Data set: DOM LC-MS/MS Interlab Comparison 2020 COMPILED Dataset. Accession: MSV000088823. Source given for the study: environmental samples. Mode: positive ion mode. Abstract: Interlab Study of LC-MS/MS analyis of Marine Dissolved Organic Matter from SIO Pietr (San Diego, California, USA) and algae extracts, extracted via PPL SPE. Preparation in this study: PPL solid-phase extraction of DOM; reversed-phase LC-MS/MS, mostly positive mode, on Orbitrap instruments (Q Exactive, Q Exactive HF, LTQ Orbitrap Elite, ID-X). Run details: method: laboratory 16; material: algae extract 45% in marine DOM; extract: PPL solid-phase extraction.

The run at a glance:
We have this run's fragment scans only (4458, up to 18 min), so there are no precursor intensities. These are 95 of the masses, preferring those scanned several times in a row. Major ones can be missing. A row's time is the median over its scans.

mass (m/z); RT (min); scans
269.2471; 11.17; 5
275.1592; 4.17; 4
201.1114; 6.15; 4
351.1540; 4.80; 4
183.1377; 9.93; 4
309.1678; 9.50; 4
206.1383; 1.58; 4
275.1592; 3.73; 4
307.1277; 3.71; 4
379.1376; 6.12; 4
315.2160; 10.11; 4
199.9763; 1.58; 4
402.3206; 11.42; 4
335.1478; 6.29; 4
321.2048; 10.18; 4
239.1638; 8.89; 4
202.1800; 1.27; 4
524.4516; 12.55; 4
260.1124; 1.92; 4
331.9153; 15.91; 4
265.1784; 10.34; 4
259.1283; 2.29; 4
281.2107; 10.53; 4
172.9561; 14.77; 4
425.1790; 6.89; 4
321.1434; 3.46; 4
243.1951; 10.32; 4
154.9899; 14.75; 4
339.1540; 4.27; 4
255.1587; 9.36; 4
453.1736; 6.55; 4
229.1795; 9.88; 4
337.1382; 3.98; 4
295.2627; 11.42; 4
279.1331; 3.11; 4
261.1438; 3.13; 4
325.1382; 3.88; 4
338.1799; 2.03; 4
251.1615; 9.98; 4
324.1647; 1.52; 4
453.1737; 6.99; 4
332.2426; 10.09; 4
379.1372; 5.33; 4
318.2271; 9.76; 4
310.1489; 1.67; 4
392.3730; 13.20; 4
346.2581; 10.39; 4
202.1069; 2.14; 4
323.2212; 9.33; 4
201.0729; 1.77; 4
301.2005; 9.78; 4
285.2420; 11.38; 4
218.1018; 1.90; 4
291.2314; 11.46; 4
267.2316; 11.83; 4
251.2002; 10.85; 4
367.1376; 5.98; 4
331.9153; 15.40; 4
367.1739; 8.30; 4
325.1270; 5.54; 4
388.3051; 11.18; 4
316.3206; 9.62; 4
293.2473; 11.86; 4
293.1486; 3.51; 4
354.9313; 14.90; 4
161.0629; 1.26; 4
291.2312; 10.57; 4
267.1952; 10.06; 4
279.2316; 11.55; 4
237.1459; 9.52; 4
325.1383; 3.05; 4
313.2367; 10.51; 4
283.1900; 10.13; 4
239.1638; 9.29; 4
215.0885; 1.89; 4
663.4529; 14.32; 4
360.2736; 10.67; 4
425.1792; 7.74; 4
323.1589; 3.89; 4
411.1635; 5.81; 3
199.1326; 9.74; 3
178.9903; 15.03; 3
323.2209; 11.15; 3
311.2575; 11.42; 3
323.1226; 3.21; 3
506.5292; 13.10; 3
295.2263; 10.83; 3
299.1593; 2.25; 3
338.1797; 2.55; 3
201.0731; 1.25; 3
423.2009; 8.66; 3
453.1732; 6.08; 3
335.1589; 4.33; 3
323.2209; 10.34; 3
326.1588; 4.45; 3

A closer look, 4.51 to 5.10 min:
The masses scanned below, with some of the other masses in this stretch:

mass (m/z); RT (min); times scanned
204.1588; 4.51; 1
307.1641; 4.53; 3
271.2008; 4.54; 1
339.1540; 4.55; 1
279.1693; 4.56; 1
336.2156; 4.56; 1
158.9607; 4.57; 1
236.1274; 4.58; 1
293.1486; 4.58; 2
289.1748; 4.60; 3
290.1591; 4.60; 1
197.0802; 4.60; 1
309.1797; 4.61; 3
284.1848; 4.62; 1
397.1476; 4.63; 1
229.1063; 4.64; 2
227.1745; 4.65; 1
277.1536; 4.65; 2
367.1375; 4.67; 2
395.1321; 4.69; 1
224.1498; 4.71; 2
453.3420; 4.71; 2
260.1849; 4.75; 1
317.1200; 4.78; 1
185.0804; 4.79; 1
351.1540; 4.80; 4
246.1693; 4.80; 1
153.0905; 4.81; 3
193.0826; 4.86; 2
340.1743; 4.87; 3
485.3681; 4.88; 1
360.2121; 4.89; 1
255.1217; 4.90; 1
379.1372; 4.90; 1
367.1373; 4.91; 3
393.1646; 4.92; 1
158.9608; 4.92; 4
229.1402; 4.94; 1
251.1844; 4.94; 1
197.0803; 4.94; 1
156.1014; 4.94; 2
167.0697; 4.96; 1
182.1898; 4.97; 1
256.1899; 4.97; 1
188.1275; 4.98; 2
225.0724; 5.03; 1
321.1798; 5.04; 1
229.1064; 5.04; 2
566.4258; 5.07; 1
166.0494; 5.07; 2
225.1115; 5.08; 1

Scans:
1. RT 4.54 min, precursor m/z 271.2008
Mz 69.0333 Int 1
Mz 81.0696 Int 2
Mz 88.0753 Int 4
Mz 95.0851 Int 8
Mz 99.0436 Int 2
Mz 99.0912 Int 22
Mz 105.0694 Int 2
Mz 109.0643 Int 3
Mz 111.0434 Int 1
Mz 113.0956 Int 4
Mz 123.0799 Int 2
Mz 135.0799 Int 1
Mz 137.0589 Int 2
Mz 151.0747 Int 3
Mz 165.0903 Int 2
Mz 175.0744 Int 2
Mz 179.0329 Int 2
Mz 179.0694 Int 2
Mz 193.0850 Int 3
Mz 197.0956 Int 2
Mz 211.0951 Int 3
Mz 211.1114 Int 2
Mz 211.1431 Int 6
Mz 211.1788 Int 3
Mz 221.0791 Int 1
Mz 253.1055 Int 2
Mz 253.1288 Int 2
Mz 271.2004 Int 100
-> Ion C14H27N2O3+, likely [M+H]+ of C14H26N2O3; structure open. A better scan would help confirm this. Estimated probability 0.79.
Peaks:
271.2004 precursor
211.1431 C11H19N2O2+ loss of C3H8O
137.0589 C8H9O2+
135.0799 C9H11O+
123.0799 C8H11O+
113.0956 C7H13O+
111.0434 C6H7O2+
109.0643 C7H9O+
105.0694 C8H9+
99.0912 C5H11N2+
99.0436 C5H7O2+
95.0851 C7H11+
88.0753 C4H10NO+
81.0696 C6H9+
69.0333 C4H5O+

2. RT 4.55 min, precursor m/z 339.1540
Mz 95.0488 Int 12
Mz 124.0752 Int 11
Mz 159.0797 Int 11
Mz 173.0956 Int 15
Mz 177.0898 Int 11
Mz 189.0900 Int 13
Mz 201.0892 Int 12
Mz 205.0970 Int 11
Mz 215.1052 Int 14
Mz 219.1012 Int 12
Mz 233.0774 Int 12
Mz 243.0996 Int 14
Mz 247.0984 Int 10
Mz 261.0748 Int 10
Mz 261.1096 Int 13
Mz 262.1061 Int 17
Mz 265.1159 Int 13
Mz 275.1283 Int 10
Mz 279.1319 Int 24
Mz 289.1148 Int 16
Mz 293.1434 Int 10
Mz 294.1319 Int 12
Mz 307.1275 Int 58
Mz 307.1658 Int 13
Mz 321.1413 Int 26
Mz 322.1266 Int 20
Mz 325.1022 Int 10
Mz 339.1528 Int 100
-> Tentative composition C16H23N2O6+. A better scan would help confirm this. Estimated probability 0.89.
Peaks:
339.1528 precursor
322.1266 C16H20NO6+ loss of NH3
307.1275 C15H19N2O5+ loss of CH4O
294.1319 C15H20NO5+ loss of CH3NO
262.1061 C14H16NO4+ loss of C2H7NO2
261.0748 C14H13O5+
219.1012 C13H15O3+
215.1052 C14H15O2+
205.0970 C11H13N2O2+
189.0900 C12H13O2+
177.0898 C11H13O2+
173.0956 C12H13O+
159.0797 C11H11O+
124.0752 C7H10NO+
95.0488 C6H7O+

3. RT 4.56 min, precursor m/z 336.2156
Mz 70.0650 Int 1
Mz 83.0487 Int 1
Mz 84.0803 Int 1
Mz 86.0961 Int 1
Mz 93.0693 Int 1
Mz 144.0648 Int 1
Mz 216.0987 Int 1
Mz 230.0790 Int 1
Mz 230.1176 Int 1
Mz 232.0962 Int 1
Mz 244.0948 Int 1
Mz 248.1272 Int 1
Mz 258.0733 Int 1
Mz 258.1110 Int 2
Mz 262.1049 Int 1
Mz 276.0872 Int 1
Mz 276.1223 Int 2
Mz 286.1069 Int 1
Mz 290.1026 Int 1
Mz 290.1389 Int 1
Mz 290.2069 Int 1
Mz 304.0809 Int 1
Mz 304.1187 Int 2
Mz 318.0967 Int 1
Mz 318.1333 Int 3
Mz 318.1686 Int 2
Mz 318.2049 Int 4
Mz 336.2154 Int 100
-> Tentative composition C19H30NO4+.

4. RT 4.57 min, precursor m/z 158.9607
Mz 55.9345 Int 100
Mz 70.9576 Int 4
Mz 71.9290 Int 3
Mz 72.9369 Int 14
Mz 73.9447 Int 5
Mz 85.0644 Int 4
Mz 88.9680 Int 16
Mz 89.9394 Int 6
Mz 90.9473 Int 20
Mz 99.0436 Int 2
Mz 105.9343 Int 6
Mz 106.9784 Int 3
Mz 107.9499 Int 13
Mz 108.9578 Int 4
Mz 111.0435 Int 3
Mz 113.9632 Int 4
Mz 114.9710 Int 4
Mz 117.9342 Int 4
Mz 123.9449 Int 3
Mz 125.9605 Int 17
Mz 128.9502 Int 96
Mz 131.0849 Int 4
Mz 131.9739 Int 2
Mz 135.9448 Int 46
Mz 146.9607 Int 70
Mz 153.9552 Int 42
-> Reads as inorganic or metal-containing ion. Estimated probability 0.80.

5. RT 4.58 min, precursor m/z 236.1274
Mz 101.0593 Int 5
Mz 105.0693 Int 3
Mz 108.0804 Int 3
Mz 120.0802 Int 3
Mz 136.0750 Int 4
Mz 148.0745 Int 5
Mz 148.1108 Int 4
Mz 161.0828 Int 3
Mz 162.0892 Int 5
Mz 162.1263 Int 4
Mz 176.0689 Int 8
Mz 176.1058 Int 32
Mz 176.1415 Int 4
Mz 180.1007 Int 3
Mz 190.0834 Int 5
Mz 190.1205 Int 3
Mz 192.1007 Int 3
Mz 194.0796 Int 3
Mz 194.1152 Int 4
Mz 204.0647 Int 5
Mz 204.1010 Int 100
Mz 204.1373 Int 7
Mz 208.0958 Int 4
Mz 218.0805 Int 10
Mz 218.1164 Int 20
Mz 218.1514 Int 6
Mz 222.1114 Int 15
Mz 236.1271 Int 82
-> Ion C13H18NO3+, likely [M+H]+ of C13H17NO3; structure open. Estimated probability 0.82.
Peaks:
236.1271 precursor
222.1114 C12H16NO3+ loss of CH2
218.1164 C13H16NO2+ loss of H2O
208.0958 C11H14NO3+ loss of C2H4
204.1010 C12H14NO2+ loss of CH4O
176.1058 C11H14NO+ loss of C2H4O2
148.1108 C10H14N+ loss of C3H4O3
148.0745 C9H10NO+ loss of C4H8O2
101.0593 C5H9O2+

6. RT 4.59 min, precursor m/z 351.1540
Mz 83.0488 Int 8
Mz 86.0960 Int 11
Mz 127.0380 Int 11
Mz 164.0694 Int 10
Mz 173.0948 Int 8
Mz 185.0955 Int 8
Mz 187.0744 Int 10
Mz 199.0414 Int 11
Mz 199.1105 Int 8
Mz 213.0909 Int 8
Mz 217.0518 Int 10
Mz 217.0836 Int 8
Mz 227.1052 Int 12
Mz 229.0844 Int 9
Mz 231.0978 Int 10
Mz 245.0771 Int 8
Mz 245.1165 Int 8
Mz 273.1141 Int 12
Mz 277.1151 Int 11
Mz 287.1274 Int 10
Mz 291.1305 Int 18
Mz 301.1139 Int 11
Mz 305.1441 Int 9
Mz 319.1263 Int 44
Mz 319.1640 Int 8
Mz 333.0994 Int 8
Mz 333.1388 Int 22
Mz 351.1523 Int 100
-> Ion formula C17H23N2O6+; adduct and structure open. A better scan would help confirm this.

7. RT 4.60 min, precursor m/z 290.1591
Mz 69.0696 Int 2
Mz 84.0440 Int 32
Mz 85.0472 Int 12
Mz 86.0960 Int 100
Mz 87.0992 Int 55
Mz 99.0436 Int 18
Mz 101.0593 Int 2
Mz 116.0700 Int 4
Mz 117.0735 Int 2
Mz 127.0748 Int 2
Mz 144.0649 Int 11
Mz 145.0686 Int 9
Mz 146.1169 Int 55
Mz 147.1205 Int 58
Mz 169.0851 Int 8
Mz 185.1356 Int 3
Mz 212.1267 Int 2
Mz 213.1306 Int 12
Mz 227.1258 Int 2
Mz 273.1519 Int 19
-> Tentative composition C13H24NO6+. Estimated probability 0.75.
Peaks:
169.0851 C9H13O3+
146.1169 C7H16NO2+
144.0649 C6H10NO3+
99.0436 C5H7O2+
86.0960 C5H12N+
84.0440 C4H6NO+

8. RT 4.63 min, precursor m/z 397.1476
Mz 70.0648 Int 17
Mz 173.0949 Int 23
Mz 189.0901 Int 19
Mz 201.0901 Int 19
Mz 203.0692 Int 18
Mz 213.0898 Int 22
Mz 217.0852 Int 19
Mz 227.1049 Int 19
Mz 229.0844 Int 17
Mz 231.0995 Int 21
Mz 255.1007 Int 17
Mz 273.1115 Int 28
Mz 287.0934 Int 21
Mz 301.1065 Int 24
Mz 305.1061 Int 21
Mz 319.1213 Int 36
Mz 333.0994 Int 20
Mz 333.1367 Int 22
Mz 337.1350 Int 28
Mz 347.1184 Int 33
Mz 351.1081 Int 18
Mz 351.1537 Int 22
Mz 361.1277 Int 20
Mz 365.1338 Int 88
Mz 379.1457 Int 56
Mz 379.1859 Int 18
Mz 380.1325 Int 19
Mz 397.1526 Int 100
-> Mass differences fit C6H12O6 to 217.0852. Low-mass fragments fit 70.0648 C4H8N+. Commonly read as 70.0648 (proline immonium), though other structures fit.

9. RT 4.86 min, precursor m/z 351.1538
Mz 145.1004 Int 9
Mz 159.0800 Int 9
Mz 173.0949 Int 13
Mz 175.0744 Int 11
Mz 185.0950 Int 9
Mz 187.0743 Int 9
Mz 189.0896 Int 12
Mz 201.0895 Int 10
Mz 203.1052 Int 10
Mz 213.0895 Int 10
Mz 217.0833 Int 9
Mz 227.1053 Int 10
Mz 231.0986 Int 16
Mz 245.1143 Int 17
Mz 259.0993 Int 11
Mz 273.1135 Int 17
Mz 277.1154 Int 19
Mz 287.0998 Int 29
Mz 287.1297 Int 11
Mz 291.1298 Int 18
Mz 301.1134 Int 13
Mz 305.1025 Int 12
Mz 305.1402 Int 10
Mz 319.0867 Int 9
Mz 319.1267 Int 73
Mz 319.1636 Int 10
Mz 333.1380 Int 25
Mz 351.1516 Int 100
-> Mass differences fit CH4O to 319.1267. Low-mass fragments fit 145.1004 C11H13+.

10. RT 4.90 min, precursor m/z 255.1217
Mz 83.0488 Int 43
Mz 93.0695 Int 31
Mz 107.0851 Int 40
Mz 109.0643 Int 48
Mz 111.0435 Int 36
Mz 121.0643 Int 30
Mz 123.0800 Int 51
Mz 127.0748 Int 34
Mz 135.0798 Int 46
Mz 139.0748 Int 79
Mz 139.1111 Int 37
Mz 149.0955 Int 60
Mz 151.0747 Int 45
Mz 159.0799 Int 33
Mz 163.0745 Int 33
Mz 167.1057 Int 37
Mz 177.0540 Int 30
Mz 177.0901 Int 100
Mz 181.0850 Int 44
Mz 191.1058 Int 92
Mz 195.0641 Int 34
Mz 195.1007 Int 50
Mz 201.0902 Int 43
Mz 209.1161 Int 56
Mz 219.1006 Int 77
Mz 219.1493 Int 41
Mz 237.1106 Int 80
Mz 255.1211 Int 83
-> Ion C13H19O5+, likely [M+H]+ of C13H18O5; structure open. A better scan would help confirm this. Estimated probability 0.75.
Peaks:
255.1211 precursor
237.1106 C13H17O4+ loss of H2O
219.1006 C13H15O3+ loss of 2 H2O
209.1161 C12H17O3+ loss of CH2O2
201.0902 C13H13O2+ loss of 3 H2O
195.1007 C11H15O3+ loss of C2H4O2
195.0641 C10H11O4+ loss of C3H8O
191.1058 C12H15O2+ loss of CH2O2 + H2O
181.0850 C10H13O3+ loss of C3H6O2
177.0901 C11H13O2+ loss of C2H6O3
177.0540 C10H9O3+
167.1057 C10H15O2+ loss of C3H4O3
163.0745 C10H11O2+ loss of C3H8O3
159.0799 C11H11O+
151.0747 C9H11O2+
149.0955 C10H13O+
139.1111 C9H15O+
139.0748 C8H11O2+
135.0798 C9H11O+
127.0748 C7H11O2+
123.0800 C8H11O+
121.0643 C8H9O+
111.0435 C6H7O2+
109.0643 C7H9O+
107.0851 C8H11+
93.0695 C7H9+
83.0488 C5H7O+

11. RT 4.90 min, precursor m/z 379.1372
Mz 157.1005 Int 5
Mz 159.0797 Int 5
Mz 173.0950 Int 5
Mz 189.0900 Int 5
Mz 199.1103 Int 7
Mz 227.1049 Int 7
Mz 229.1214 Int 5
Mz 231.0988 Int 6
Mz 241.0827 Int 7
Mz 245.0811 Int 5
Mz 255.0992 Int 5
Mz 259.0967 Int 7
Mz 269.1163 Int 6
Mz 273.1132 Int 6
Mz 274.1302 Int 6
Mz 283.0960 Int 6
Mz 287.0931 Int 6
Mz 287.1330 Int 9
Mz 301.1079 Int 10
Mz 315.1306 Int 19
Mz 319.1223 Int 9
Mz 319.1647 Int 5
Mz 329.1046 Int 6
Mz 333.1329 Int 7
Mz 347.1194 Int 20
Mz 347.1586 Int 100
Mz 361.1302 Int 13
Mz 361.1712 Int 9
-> Ion formula C19H23O8+; adduct and structure open. A better scan would help confirm this.

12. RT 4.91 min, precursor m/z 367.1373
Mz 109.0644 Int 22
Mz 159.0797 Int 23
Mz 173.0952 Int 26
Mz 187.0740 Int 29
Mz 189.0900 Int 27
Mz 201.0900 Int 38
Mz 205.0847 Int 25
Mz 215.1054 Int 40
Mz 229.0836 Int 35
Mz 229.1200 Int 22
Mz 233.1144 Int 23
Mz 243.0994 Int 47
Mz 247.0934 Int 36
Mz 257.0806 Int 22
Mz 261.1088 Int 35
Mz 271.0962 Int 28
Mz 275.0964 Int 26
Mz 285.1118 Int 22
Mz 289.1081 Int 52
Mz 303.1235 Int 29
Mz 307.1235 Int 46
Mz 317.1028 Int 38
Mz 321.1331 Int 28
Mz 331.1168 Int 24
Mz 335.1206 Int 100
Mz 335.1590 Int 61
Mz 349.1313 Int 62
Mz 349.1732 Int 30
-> Mass differences fit 2 H2O to 331.1168, C6H10O5 to 205.0847, C6H12O6 to 187.0740. Low-mass fragments fit 109.0644 C7H9O+.

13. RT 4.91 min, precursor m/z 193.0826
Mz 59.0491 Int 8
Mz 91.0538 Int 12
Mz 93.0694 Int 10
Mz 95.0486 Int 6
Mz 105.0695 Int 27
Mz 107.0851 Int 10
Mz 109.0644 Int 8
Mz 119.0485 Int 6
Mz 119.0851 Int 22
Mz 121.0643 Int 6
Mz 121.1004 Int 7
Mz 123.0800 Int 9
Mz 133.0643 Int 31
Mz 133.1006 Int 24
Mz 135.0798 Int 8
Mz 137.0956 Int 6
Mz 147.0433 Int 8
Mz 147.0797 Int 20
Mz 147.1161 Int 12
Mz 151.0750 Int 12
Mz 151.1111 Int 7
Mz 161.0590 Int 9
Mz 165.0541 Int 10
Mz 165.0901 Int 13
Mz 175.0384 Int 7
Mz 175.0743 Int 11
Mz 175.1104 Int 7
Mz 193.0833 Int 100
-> Ion C9H14NaO3+, likely [M+Na]+ of C9H14O3; structure open. Estimated probability 0.78.
Peaks:
193.0833 precursor
151.0750 C9H11O2+
135.0798 C9H11O+
133.0643 C9H9O+
123.0800 C8H11O+ loss of CH3NaO2
121.0643 C8H9O+
119.0851 C9H11+
119.0485 C8H7O+
109.0644 C7H9O+ loss of C2H5NaO2
107.0851 C8H11+ loss of CH3NaO3
105.0695 C8H9+
95.0486 C6H7O+ loss of C3H7NaO2
93.0694 C7H9+
91.0538 C7H7+
59.0491 C3H7O+

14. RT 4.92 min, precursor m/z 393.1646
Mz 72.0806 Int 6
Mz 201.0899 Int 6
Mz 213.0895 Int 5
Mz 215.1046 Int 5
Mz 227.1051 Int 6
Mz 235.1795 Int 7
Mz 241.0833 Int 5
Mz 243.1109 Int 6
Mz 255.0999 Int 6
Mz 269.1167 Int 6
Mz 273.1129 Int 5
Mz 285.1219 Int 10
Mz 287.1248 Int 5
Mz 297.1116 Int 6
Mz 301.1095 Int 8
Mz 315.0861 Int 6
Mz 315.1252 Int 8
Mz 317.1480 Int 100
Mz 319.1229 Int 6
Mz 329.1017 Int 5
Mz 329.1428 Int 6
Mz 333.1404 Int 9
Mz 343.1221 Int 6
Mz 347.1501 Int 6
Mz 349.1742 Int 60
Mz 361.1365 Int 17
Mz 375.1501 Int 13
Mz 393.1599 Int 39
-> Ion C19H25N2O7+, likely [M+H]+ of C19H24N2O7; structure open. Estimated probability 0.77.
Peaks:
393.1599 precursor
349.1742 C18H25N2O5+ loss of CO2
329.1017 C18H17O6+
317.1480 C17H21N2O4+ loss of C2H4O3
315.0861 C17H15O6+
297.1116 C18H17O4+
285.1219 C16H17N2O3+
269.1167 C17H17O3+
227.1051 C15H15O2+
213.0895 C14H13O2+
201.0899 C13H13O2+
72.0806 C4H10N+

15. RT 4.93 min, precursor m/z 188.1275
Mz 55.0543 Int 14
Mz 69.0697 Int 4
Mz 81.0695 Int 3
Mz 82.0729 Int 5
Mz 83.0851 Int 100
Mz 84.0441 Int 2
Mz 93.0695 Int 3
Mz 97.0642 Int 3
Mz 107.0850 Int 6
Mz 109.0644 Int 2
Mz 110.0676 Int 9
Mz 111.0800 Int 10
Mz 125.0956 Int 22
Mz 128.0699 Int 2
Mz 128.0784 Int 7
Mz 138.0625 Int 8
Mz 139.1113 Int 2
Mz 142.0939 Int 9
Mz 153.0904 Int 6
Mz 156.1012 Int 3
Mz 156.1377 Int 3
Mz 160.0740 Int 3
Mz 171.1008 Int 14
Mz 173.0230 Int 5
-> Ion C9H18NO3+, likely [M+NH4]+ of C9H14O3; structure open. Estimated probability 0.87.
Peaks:
171.1008 C9H15O3+ loss of NH3
153.0904 C9H13O2+ loss of H2O + NH3
125.0956 C8H13O+ loss of CH5NO2
111.0800 C7H11O+ loss of C2H7NO2
107.0850 C8H11+
83.0851 C6H11+
69.0697 C5H9+
55.0543 C4H7+

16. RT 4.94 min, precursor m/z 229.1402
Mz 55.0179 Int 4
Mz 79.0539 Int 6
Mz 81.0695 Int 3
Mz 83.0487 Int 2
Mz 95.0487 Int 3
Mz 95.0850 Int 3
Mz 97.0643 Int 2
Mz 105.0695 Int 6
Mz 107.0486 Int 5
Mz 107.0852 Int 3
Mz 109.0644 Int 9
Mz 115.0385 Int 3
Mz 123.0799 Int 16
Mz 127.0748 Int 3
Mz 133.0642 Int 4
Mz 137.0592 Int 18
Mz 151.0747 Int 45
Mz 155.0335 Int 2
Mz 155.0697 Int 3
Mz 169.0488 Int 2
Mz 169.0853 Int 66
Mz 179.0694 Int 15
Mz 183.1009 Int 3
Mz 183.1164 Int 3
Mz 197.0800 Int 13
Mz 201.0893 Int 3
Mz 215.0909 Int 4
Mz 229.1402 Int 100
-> Low-mass fragments fit 155.0697 C8H11O3+.

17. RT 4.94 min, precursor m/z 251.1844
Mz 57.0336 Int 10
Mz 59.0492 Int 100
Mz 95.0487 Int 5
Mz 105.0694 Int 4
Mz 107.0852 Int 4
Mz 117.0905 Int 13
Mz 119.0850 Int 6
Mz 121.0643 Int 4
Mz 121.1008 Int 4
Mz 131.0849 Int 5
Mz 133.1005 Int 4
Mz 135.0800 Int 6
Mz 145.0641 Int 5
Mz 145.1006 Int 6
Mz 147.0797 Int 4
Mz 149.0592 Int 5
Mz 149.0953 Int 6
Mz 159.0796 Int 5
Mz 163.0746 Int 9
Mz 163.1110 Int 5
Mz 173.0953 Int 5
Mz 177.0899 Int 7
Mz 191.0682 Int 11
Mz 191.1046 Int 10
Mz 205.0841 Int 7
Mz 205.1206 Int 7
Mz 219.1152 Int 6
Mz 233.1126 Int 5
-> [M+H]+ of C12H26O5; best candidate, uncertain: Tetrapropylene glycol, CC(O)COC(C)COC(C)COC(C)CO. Estimated probability 0.68. Likely class: Organooxygen compounds.
Possible structures for C12H26O5 [M+H]+ (probability):
Tetrapropylene glycol, CC(O)COC(C)COC(C)COC(C)CO: 0.68
CC(O)COC(C)COCC(C)OCC(C)O: 0.03
other: 0.29
Peaks:
163.1110 C11H15O+
149.0953 C10H13O+
135.0800 C9H11O+
133.1005 C10H13+
131.0849 C10H11+
121.0643 C8H9O+
119.0850 C9H11+
117.0905 C6H13O2+
107.0852 C8H11+
105.0694 C8H9+
95.0487 C6H7O+
59.0492 C3H7O+
57.0336 C3H5O+

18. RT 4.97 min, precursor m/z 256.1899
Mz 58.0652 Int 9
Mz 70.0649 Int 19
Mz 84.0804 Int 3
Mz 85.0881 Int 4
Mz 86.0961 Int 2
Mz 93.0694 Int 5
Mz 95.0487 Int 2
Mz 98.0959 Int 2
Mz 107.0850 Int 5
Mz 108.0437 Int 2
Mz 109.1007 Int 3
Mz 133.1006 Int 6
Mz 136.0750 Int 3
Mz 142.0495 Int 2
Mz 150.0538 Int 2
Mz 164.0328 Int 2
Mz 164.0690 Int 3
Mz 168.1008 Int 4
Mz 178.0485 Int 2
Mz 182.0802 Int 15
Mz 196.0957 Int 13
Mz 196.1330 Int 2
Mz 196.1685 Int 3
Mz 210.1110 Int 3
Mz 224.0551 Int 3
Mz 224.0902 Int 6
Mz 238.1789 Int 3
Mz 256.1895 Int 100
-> Ion formula C14H26NO3+; adduct and structure open. A better scan would help confirm this. Estimated probability 0.94.
Peaks:
256.1895 precursor
238.1789 C14H24NO2+ loss of H2O
196.1685 C12H22NO+ loss of C2H4O2
196.1330 C11H18NO2+ loss of C3H8O
168.1008 C9H14NO2+ loss of C5H12O
142.0495 C6H8NO3+
136.0750 C8H10NO+
133.1006 C10H13+
109.1007 C8H13+
108.0437 C6H6NO+
107.0850 C8H11+
98.0959 C6H12N+
95.0487 C6H7O+
93.0694 C7H9+
86.0961 C5H12N+
84.0804 C5H10N+
70.0649 C4H8N+
58.0652 C3H8N+

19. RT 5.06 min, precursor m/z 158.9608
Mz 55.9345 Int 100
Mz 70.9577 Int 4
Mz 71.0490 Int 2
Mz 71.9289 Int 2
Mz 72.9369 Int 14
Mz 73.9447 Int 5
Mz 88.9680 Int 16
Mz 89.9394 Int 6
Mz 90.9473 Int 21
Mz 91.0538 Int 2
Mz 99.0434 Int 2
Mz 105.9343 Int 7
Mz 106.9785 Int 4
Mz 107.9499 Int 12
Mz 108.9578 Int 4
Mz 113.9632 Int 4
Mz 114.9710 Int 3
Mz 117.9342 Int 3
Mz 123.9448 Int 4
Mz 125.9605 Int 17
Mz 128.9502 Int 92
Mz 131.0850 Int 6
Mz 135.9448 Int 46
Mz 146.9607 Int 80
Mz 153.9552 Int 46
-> Reads as inorganic or metal-containing ion. Estimated probability 0.80.

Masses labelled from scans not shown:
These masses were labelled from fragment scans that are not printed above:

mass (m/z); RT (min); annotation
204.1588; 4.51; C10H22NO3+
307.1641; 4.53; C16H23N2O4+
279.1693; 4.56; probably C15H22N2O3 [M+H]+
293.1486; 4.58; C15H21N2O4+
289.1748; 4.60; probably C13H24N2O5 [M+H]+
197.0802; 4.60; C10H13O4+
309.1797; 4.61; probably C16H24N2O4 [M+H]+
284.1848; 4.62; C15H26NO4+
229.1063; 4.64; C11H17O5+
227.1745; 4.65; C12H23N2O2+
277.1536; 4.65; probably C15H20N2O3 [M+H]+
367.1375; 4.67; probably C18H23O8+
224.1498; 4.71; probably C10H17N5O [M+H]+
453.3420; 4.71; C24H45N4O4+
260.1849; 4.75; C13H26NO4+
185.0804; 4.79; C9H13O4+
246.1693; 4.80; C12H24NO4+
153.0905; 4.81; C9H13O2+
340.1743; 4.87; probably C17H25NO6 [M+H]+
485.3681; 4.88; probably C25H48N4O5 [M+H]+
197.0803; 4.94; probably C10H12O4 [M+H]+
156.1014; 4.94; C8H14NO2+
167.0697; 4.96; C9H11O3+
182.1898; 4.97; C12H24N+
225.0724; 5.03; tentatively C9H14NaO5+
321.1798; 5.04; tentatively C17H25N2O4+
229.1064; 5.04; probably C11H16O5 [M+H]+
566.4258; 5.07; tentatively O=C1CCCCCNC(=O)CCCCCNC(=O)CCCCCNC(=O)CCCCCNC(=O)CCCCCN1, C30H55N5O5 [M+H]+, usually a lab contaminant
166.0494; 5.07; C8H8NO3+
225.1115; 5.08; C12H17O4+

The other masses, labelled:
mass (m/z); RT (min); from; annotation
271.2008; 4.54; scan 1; probably C14H26N2O3 [M+H]+
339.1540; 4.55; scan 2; tentatively C16H23N2O6+
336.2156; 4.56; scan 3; tentatively C19H30NO4+
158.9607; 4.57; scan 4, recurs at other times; probably an inorganic or metal-containing ion (perhaps background, or a peak's tail)
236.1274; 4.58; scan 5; probably C13H17NO3 [M+H]+
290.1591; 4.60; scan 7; tentatively C13H24NO6+
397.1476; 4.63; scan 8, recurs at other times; unassigned (perhaps background, or a peak's tail)
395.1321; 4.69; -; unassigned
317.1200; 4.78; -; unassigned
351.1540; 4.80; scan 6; probably C17H23N2O6+
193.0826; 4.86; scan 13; probably C9H14O3 [M+Na]+
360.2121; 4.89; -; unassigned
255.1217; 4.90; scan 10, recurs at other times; probably C13H18O5 [M+H]+ (perhaps background, or a peak's tail)
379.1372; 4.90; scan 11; probably C19H23O8+
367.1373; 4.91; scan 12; unassigned
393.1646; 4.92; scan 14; probably C19H24N2O7 [M+H]+
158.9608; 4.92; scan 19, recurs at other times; probably an inorganic or metal-containing ion (perhaps background, or a peak's tail)
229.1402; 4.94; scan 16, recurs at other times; unassigned (perhaps background, or a peak's tail)
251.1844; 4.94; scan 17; tentatively Tetrapropylene glycol, C12H26O5 [M+H]+, usually a lab contaminant
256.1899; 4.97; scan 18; probably C14H26NO3+
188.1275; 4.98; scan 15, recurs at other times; probably C9H14O3 [M+NH4]+ (perhaps background, or a peak's tail)